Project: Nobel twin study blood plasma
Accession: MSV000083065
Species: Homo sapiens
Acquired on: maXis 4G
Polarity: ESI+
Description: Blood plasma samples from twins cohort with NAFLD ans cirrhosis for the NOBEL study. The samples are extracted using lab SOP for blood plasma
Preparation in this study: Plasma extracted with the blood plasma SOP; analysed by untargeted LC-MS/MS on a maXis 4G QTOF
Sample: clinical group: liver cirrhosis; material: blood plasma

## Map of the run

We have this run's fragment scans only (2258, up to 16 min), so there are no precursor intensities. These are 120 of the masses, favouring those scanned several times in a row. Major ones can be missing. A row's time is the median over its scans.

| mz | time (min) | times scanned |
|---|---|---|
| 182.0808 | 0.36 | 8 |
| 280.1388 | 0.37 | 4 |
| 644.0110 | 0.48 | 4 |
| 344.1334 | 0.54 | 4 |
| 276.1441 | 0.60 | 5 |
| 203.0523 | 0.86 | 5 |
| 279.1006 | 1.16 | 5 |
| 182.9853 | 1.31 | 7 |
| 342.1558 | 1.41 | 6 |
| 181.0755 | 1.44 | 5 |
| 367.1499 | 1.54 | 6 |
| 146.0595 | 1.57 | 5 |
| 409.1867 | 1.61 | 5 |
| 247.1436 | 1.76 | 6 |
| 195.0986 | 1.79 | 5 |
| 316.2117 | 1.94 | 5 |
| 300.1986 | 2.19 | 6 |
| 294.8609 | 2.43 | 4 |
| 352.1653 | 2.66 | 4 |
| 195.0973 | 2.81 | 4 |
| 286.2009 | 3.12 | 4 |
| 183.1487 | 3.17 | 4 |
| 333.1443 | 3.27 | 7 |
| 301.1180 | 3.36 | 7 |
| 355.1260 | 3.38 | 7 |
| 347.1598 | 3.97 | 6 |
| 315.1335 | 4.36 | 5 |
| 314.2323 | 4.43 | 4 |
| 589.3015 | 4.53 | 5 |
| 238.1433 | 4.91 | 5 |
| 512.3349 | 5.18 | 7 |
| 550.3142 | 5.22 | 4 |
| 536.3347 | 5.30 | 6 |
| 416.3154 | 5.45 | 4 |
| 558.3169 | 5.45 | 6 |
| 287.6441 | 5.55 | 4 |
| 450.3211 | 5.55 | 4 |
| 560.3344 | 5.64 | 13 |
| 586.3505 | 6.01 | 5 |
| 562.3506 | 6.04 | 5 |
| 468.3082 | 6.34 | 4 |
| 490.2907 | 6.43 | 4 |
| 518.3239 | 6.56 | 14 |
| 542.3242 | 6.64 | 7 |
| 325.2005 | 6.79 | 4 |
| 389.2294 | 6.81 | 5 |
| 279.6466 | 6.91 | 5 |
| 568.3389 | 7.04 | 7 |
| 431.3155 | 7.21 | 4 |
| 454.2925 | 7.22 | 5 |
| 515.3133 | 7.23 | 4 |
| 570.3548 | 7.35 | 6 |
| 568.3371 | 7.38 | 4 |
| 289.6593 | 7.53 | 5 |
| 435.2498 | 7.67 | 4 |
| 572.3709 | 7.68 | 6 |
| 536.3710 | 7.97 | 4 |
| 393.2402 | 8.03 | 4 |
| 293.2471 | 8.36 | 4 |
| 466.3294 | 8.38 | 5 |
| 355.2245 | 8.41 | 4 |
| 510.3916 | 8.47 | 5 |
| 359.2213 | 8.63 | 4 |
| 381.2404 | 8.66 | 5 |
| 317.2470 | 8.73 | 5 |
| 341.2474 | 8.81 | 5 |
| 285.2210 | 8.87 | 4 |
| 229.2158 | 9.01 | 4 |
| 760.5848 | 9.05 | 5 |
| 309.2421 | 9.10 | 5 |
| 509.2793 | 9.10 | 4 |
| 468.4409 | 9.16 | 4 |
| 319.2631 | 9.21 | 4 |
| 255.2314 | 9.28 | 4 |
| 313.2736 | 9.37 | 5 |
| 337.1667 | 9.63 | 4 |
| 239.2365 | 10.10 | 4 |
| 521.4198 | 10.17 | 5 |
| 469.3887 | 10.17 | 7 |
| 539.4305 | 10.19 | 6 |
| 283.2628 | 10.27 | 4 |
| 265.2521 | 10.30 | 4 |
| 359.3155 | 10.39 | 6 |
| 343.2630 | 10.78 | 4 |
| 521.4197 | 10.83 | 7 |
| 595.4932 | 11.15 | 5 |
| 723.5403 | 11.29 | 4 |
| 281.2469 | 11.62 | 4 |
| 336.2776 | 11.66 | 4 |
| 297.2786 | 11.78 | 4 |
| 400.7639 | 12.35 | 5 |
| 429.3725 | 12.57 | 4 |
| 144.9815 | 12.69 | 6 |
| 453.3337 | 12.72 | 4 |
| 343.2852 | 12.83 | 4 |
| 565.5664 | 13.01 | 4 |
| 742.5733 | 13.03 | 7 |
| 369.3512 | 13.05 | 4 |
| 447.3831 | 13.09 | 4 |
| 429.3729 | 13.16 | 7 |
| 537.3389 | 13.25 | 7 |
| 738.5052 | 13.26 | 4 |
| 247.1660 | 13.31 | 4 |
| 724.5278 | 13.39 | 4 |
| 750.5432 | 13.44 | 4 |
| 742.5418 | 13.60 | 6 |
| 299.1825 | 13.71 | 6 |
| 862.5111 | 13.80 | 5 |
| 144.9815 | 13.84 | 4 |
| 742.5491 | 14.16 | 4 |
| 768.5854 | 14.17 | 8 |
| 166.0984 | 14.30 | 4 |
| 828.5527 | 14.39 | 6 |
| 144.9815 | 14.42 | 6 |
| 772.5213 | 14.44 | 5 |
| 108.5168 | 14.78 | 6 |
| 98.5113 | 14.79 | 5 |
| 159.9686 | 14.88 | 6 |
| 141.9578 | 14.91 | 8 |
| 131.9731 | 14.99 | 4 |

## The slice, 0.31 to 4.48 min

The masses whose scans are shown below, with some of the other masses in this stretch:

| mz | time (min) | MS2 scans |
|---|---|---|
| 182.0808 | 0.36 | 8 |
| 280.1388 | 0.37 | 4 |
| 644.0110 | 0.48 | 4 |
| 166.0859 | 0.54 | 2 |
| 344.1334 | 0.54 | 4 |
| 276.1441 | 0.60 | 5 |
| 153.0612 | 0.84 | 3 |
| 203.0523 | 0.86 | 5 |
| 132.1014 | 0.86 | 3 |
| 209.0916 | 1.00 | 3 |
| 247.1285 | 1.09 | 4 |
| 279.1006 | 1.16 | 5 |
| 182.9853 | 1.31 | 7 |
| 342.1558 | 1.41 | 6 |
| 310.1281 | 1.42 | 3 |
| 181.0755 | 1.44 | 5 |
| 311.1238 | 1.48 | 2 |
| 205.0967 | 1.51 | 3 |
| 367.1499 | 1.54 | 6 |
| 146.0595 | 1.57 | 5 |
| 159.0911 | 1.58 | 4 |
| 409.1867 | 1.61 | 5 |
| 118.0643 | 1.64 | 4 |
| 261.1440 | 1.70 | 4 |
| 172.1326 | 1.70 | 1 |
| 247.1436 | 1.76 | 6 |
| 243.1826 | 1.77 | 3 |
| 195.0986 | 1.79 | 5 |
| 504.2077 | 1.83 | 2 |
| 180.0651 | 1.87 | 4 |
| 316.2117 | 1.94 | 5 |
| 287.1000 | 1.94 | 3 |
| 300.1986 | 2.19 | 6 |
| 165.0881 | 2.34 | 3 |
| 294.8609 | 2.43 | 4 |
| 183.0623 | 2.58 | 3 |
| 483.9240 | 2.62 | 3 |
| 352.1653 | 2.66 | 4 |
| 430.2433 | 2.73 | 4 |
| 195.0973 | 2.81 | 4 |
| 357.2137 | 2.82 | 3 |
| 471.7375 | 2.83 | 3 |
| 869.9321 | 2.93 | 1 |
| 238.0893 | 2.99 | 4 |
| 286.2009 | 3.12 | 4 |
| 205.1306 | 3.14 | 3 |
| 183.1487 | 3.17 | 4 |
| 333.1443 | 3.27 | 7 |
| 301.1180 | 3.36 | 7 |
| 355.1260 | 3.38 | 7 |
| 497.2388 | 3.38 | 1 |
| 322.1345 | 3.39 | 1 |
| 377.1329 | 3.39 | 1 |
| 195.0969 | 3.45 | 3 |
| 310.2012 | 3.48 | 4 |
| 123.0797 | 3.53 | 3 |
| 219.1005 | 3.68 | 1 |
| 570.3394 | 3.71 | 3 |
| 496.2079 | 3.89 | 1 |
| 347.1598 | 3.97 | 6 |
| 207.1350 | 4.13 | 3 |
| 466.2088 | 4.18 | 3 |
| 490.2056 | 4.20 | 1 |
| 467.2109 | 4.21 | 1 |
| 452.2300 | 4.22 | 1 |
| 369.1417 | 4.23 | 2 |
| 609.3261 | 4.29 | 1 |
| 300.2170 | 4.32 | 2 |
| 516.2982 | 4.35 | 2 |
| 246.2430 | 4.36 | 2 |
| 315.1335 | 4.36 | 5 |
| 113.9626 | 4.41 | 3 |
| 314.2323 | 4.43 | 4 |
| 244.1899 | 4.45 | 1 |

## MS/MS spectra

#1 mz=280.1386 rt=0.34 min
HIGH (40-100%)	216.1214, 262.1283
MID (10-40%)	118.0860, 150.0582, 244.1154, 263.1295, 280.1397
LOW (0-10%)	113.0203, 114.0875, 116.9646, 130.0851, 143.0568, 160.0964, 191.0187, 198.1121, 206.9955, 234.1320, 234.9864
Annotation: Likely formula C11H21NO7 ([M+H]+, ion C11H22NO7+). Likely class: Carboxylic acids and derivatives.
Peak formulas, by exact mass: 118.0860: C5H12NO2+ | 130.0851: C6H12NO2+ | 160.0964: C7H14NO3+ | 198.1121: C10H16NO3+ | 216.1214: C10H18NO4+ | 234.1320: C10H20NO5+ | 262.1283: C11H20NO6+ | 280.1397: C11H22NO7+ (precursor)
Structure candidates for C11H21NO7 [M+H]+, most likely first: N-(1-Deoxy-1-fructosyl)valine, CC(C)C(NCC1(O)OC(CO)C(O)C1O)C(=O)O, p=15% | CC(C)C(NCC(=O)C(O)C(O)C(O)CO)C(=O)O, p=8% | N-(1-deoxy-fructopyranos-1-yl)-valine betaine, CC(C)C(NCC1(O)OCC(O)C(O)C1O)C(=O)O, p=7% | none of these, p=70%

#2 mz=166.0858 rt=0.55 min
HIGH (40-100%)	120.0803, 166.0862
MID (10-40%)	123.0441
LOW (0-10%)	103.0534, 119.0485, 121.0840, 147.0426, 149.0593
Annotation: The ion is C9H12NO2+. Likely class: Carboxylic acids and derivatives.
Peak formulas, by exact mass: 103.0534: C8H7+ | 119.0485: C8H7O+ | 120.0803: C8H10N+ | 123.0441: C7H7O2+ | 166.0862: C9H12NO2+ (precursor)

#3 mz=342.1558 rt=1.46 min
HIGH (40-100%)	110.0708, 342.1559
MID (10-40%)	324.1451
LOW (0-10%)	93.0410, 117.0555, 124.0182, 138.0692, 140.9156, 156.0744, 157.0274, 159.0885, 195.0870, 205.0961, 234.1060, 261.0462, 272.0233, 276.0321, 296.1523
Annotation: The ion is C17H20N5O3+. Likely class: Carboxylic acids and derivatives.
Peak formulas, by exact mass: 110.0708: C5H8N3+ | 195.0870: C8H11N4O2+ | 205.0961: C11H13N2O2+ | 324.1451: C17H18N5O2+ | 342.1559: C17H20N5O3+ (precursor)

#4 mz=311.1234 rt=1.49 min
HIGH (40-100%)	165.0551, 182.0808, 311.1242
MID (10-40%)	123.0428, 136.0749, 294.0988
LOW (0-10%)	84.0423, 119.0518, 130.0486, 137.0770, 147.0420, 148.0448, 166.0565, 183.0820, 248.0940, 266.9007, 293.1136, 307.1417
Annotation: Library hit: Glutamyltyrosine; C14H18N2O6; [M+H]+; c1cc(O)ccc1CC(NC(=O)CCC(N)C(=O)O)C(=O)O. Belongs to Organic acids and derivatives > Carboxylic acids and derivatives.
Peak formulas, by exact mass: 123.0428: C7H7O2+ | 130.0486: C5H8NO3+ (piece *C(=O)CCC(N)C(=O)O) | 136.0749: C8H10NO+ tyrosine immonium | 182.0808: C9H12NO3+ (piece *NC(Cc1ccc(O)cc1)C(=O)O) | 311.1242: C14H19N2O6+ (precursor)

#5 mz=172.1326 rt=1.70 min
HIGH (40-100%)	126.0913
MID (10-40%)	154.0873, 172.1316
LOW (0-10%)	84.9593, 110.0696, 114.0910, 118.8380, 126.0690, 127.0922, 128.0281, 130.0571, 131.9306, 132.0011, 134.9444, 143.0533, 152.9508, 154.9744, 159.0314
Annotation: Likely formula C9H17NO2 ([M+H]+, ion C9H18NO2+).
Peak formulas, by exact mass: 114.0910: C6H12NO+ | 126.0913: C7H12NO+ | 172.1316: C9H18NO2+ (precursor)

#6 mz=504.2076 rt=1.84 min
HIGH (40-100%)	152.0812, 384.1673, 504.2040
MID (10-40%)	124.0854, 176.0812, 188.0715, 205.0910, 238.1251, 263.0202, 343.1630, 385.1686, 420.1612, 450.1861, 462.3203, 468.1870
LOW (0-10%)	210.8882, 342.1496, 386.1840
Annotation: Small ions: 152.0812 C7H10N3O+. No formula scored well. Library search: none.

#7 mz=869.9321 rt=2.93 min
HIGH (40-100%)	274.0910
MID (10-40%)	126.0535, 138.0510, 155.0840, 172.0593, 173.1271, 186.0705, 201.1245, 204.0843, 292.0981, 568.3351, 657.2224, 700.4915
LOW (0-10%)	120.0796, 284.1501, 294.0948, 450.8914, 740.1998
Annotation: Small ions: 155.0840 C12H11+, 120.0796 C8H10N+. No formula scored well. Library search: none.

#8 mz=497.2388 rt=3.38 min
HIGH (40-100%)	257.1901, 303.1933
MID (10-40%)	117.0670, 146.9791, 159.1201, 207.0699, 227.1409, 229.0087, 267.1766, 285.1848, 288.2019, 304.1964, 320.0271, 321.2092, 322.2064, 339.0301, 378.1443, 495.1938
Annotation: Best ion formula, uncertain: C25H37O10+. A better scan would help confirm this.

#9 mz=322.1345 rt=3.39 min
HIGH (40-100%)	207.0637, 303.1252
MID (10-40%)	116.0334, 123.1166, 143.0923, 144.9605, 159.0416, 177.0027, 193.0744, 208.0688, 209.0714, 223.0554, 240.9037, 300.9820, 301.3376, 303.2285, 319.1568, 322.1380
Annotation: Best ion formula, uncertain: C17H21O6+. What was isolated is the M+1 isotope of that ion.

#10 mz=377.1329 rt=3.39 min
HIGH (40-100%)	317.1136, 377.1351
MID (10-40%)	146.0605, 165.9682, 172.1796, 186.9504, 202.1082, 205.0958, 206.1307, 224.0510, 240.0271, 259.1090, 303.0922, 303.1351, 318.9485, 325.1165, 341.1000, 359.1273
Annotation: Small ions: 172.1796 C9H22N3+. No formula scored well. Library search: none.

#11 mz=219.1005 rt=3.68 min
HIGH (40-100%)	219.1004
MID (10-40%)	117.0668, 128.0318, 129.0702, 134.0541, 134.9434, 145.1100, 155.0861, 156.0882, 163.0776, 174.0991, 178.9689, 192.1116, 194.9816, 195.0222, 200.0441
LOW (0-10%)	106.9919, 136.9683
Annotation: The ion is C13H15O3+. A better scan would help confirm this. Some main peaks are unassigned, so the spectrum may be mixed.

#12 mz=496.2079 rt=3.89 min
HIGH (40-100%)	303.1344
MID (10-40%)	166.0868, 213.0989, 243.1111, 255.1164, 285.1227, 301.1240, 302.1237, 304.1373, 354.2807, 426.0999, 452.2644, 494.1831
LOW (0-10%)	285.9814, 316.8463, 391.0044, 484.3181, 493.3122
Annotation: Tentative formulas, best first: C26H30N3O7+ 0.15. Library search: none.

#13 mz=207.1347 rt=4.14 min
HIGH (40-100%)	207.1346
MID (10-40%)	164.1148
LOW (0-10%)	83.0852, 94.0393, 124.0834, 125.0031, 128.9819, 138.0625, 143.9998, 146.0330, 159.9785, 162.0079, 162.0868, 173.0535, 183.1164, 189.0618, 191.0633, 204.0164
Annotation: Best ion formula, uncertain: C11H20NaO2+. This ion alone may not settle the call.

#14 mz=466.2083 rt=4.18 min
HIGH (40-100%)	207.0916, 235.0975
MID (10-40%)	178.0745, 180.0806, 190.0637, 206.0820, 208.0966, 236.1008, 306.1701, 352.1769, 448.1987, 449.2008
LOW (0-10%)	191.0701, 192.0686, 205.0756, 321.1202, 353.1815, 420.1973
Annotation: Likely formula C24H27N5O5 ([M+H]+, ion C24H28N5O5+). Likely class: Carboxylic acids and derivatives. A better scan would help confirm this.
Peak formulas, by exact mass: 180.0806: C13H10N+ | 190.0637: C14H8N+ | 205.0756: C14H9N2+ | 206.0820: C14H10N2+• | 207.0916: C14H11N2+ | 235.0975: C14H11N4+
Structure candidates for C24H27N5O5 [M+H]+, most likely first: CC(C)C(C(=O)O)N(Cc1ccc(-c2ccccc2-c2nn[nH]n2)cc1)C(=O)CCCC(=O)O (in silico), p=20% | none of these, p=80%

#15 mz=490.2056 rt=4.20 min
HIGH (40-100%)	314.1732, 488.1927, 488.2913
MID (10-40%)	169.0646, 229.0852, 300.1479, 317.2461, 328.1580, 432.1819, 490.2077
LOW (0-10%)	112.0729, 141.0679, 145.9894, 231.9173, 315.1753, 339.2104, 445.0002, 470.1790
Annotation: Best ion formula, uncertain: C25H32NO9+. A better scan would help confirm this.

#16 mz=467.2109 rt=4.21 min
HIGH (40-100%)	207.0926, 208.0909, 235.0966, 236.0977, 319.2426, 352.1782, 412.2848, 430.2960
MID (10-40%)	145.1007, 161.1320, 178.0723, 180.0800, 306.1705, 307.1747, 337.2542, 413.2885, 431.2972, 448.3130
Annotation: Best ion formula, uncertain: C24H28N5O5+. What was isolated is the M+1 isotope of that ion.

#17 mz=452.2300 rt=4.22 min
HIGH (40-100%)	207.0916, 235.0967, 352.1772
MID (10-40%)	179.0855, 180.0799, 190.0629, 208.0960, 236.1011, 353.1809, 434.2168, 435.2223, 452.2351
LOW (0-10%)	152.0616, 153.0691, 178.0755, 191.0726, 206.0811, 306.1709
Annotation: [M+H]+ of C24H29N5O4, probably Valeryl-4-hydroxyvalsartan, CC(O)CCC(=O)N(Cc1ccc(-c2ccccc2-c2nn[nH]n2)cc1)C(C(=O)O)C(C)C. Likely class: Carboxylic acids and derivatives.
Peak formulas, by exact mass: 153.0691: C12H9+ | 179.0855: C14H11+ | 180.0799: C13H10N+ | 206.0811: C11H12NO3+ | 207.0916: C14H11N2+ | 235.0967: C14H11N4+ (piece *Cc1ccc(-c2ccccc2-c2nn[nH]n2)cc1) | 306.1709: C18H20N5+ | 352.1772: C21H24N2O3+• | 434.2168: C24H28N5O3+
Structure candidates for C24H29N5O4 [M+H]+, most likely first: Valeryl-4-hydroxyvalsartan, CC(O)CCC(=O)N(Cc1ccc(-c2ccccc2-c2nn[nH]n2)cc1)C(C(=O)O)C(C)C, p=88% | none of these, p=12%

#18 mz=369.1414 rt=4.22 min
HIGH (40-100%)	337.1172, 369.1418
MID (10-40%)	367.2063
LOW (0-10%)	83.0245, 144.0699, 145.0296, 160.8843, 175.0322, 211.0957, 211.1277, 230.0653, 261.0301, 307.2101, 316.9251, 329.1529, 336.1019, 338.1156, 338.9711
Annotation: Best ion formula, uncertain: C18H22N2NaO5+. This ion alone may not settle the call.

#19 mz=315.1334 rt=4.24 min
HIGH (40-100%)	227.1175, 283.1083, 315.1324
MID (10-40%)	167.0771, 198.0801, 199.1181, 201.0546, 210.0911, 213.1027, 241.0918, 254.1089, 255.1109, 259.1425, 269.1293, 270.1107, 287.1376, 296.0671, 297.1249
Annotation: Likely formula C17H18N2O4 ([M+H]+, ion C17H19N2O4+).

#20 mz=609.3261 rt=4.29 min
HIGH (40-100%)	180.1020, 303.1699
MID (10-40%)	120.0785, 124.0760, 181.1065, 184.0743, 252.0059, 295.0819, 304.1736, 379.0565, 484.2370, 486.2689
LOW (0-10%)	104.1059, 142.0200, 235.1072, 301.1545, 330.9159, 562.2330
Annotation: Likely formula C33H44N4O7 ([M+H]+, ion C33H45N4O7+). Likely class: Tetrapyrroles and derivatives. A better scan would help confirm this.
Peak formulas, by exact mass: 104.1059: C5H14NO+ | 124.0760: C7H10NO+ | 180.1020: C10H14NO2+ | 235.1072: C12H15N2O3+ | 295.0819: C15H11N4O3+ | 301.1545: C17H21N2O3+ | 303.1699: C17H23N2O3+ | 486.2689: C27H38N2O6+•
Structure candidates for C33H44N4O7 [M+H]+, most likely first: CCC1=C(C)C(Cc2[nH]c(Cc3[nH]c(CC4NC(=O)C(C)=C4CCO)c(C)c3CCC(=O)O)c(CCC(=O)O)c2C)NC1=O, p=22% | CC=C1C(=O)NC(Cc2[nH]c(Cc3[nH]c(=CC4NC(=O)C(C)C4CC)c(=CO)c3CCC(=O)O)c(CCC(=O)O)c2C)C1C, p=3% | CCC1C(=O)NC(Cc2[nH]c(Cc3[nH]c(C=C4NC(=O)C(C)C4CC)c(C)c3CCC(=O)O)c(CCC(=O)O)c2C)C1=CO, p=3% | none of these, p=72%

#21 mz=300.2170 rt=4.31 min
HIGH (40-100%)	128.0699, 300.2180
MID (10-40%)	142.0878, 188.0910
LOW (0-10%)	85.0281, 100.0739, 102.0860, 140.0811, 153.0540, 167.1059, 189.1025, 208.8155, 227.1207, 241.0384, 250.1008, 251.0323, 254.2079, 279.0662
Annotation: Small ions: 85.0281 C4H5O2+. Tentative formulas, best first: C16H30NO4+ 0.49. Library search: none.

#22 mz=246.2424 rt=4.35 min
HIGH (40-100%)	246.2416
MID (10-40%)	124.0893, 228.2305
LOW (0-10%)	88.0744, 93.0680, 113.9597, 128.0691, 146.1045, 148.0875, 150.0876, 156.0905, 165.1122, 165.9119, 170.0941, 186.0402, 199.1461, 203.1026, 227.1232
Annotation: Best ion formula, uncertain: C14H32NO2+.

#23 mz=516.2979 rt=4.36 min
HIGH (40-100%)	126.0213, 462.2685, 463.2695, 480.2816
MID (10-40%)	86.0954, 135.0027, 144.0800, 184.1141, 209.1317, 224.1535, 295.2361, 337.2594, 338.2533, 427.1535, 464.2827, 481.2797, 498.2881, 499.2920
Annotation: The ion is C26H46NO7S+.

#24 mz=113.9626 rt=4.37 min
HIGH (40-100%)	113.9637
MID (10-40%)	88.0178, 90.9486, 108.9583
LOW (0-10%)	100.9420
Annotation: Likely inorganic or metal-containing ion. A better scan would help confirm this.

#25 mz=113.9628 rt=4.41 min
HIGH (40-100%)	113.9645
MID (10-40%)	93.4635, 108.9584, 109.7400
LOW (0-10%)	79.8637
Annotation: Probably not a sample metabolite as such: iron adduct ion, FeC2H4NO+. A better scan would help confirm this.

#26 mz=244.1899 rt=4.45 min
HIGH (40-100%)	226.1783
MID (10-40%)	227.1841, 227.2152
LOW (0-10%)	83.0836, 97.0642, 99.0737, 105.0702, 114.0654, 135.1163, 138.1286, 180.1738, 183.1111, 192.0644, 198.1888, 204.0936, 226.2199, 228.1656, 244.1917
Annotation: Likely formula C13H25NO3 ([M+H]+, ion C13H26NO3+).
Peak formulas, by exact mass: 97.0642: C6H9O+ | 105.0702: C8H9+ | 135.1163: C10H15+ | 180.1738: C12H22N+ | 226.1783: C13H24NO2+ | 244.1917: C13H26NO3+ (precursor)

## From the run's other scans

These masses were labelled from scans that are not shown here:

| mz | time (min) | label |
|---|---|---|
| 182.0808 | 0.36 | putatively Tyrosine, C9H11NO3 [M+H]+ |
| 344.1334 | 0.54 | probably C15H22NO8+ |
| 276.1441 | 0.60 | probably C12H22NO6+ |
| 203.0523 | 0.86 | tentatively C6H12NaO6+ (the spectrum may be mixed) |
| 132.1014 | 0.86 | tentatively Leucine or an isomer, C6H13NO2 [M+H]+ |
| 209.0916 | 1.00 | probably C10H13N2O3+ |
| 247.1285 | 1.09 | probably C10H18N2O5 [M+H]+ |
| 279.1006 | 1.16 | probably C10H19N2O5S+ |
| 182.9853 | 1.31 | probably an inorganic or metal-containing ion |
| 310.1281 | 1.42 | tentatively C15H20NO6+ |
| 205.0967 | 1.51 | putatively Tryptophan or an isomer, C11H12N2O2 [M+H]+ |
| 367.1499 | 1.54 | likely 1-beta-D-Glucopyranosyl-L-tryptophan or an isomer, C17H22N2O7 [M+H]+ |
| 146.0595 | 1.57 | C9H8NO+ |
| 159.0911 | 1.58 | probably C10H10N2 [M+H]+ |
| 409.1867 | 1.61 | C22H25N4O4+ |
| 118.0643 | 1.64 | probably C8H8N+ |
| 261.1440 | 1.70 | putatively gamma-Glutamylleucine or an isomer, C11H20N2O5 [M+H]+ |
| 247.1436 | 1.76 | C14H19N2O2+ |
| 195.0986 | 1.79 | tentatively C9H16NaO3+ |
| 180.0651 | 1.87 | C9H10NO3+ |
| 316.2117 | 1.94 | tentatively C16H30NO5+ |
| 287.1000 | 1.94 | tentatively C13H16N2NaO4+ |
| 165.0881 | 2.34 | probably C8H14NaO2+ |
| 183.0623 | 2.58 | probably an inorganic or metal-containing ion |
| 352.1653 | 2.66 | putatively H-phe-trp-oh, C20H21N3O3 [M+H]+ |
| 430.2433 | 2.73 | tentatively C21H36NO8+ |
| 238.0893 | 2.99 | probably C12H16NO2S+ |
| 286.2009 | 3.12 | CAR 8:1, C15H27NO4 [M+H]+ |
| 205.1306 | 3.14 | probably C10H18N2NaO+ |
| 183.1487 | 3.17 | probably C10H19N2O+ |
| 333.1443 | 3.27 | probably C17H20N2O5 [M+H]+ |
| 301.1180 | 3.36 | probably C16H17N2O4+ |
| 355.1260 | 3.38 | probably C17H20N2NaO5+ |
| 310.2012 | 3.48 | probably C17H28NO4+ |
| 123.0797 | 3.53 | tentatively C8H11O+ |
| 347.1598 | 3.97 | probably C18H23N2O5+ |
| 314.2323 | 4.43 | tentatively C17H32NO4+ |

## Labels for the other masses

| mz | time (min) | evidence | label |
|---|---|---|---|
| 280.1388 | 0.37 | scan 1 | probably C11H21NO7 [M+H]+ |
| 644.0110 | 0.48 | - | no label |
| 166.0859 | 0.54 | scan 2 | C9H12NO2+ |
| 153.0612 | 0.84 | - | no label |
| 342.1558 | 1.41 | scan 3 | C17H20N5O3+ |
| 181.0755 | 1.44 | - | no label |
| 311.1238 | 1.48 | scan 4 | putatively Glutamyltyrosine, C14H18N2O6 [M+H]+ |
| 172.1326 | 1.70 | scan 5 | probably C9H17NO2 [M+H]+ |
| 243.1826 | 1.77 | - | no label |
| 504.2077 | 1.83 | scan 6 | no label |
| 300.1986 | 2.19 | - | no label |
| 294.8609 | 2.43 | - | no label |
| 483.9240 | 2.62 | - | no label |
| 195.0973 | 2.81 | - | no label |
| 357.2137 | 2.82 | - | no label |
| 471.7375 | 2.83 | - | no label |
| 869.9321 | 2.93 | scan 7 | no label |
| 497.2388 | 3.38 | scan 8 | tentatively C25H37O10+ |
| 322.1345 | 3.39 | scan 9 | perhaps an isotope peak of C17H21O6+ |
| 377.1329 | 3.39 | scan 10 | no label |
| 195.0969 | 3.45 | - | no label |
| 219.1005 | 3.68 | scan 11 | probably C13H15O3+ (the spectrum may be mixed) |
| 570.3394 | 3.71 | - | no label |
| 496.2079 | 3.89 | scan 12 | no label |
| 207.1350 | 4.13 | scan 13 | tentatively C11H20NaO2+ |
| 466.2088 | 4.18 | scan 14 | probably C24H27N5O5 [M+H]+ |
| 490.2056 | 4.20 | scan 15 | tentatively C25H32NO9+ |
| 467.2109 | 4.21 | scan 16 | perhaps an isotope peak of C24H28N5O5+ |
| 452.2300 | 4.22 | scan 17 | likely Valeryl-4-hydroxyvalsartan, C24H29N5O4 [M+H]+ |
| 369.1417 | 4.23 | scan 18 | tentatively C18H22N2NaO5+ |
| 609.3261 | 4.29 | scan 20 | probably C33H44N4O7 [M+H]+ |
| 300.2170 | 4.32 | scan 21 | no label |
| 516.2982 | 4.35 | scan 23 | probably C26H46NO7S+ |
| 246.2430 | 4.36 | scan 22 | tentatively C14H32NO2+ |
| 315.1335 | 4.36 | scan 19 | probably C17H18N2O4 [M+H]+ |
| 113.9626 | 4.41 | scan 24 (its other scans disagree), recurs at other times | probably an inorganic or metal-containing ion (perhaps background, or a peak's tail) |
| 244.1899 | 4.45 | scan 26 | probably C13H25NO3 [M+H]+ |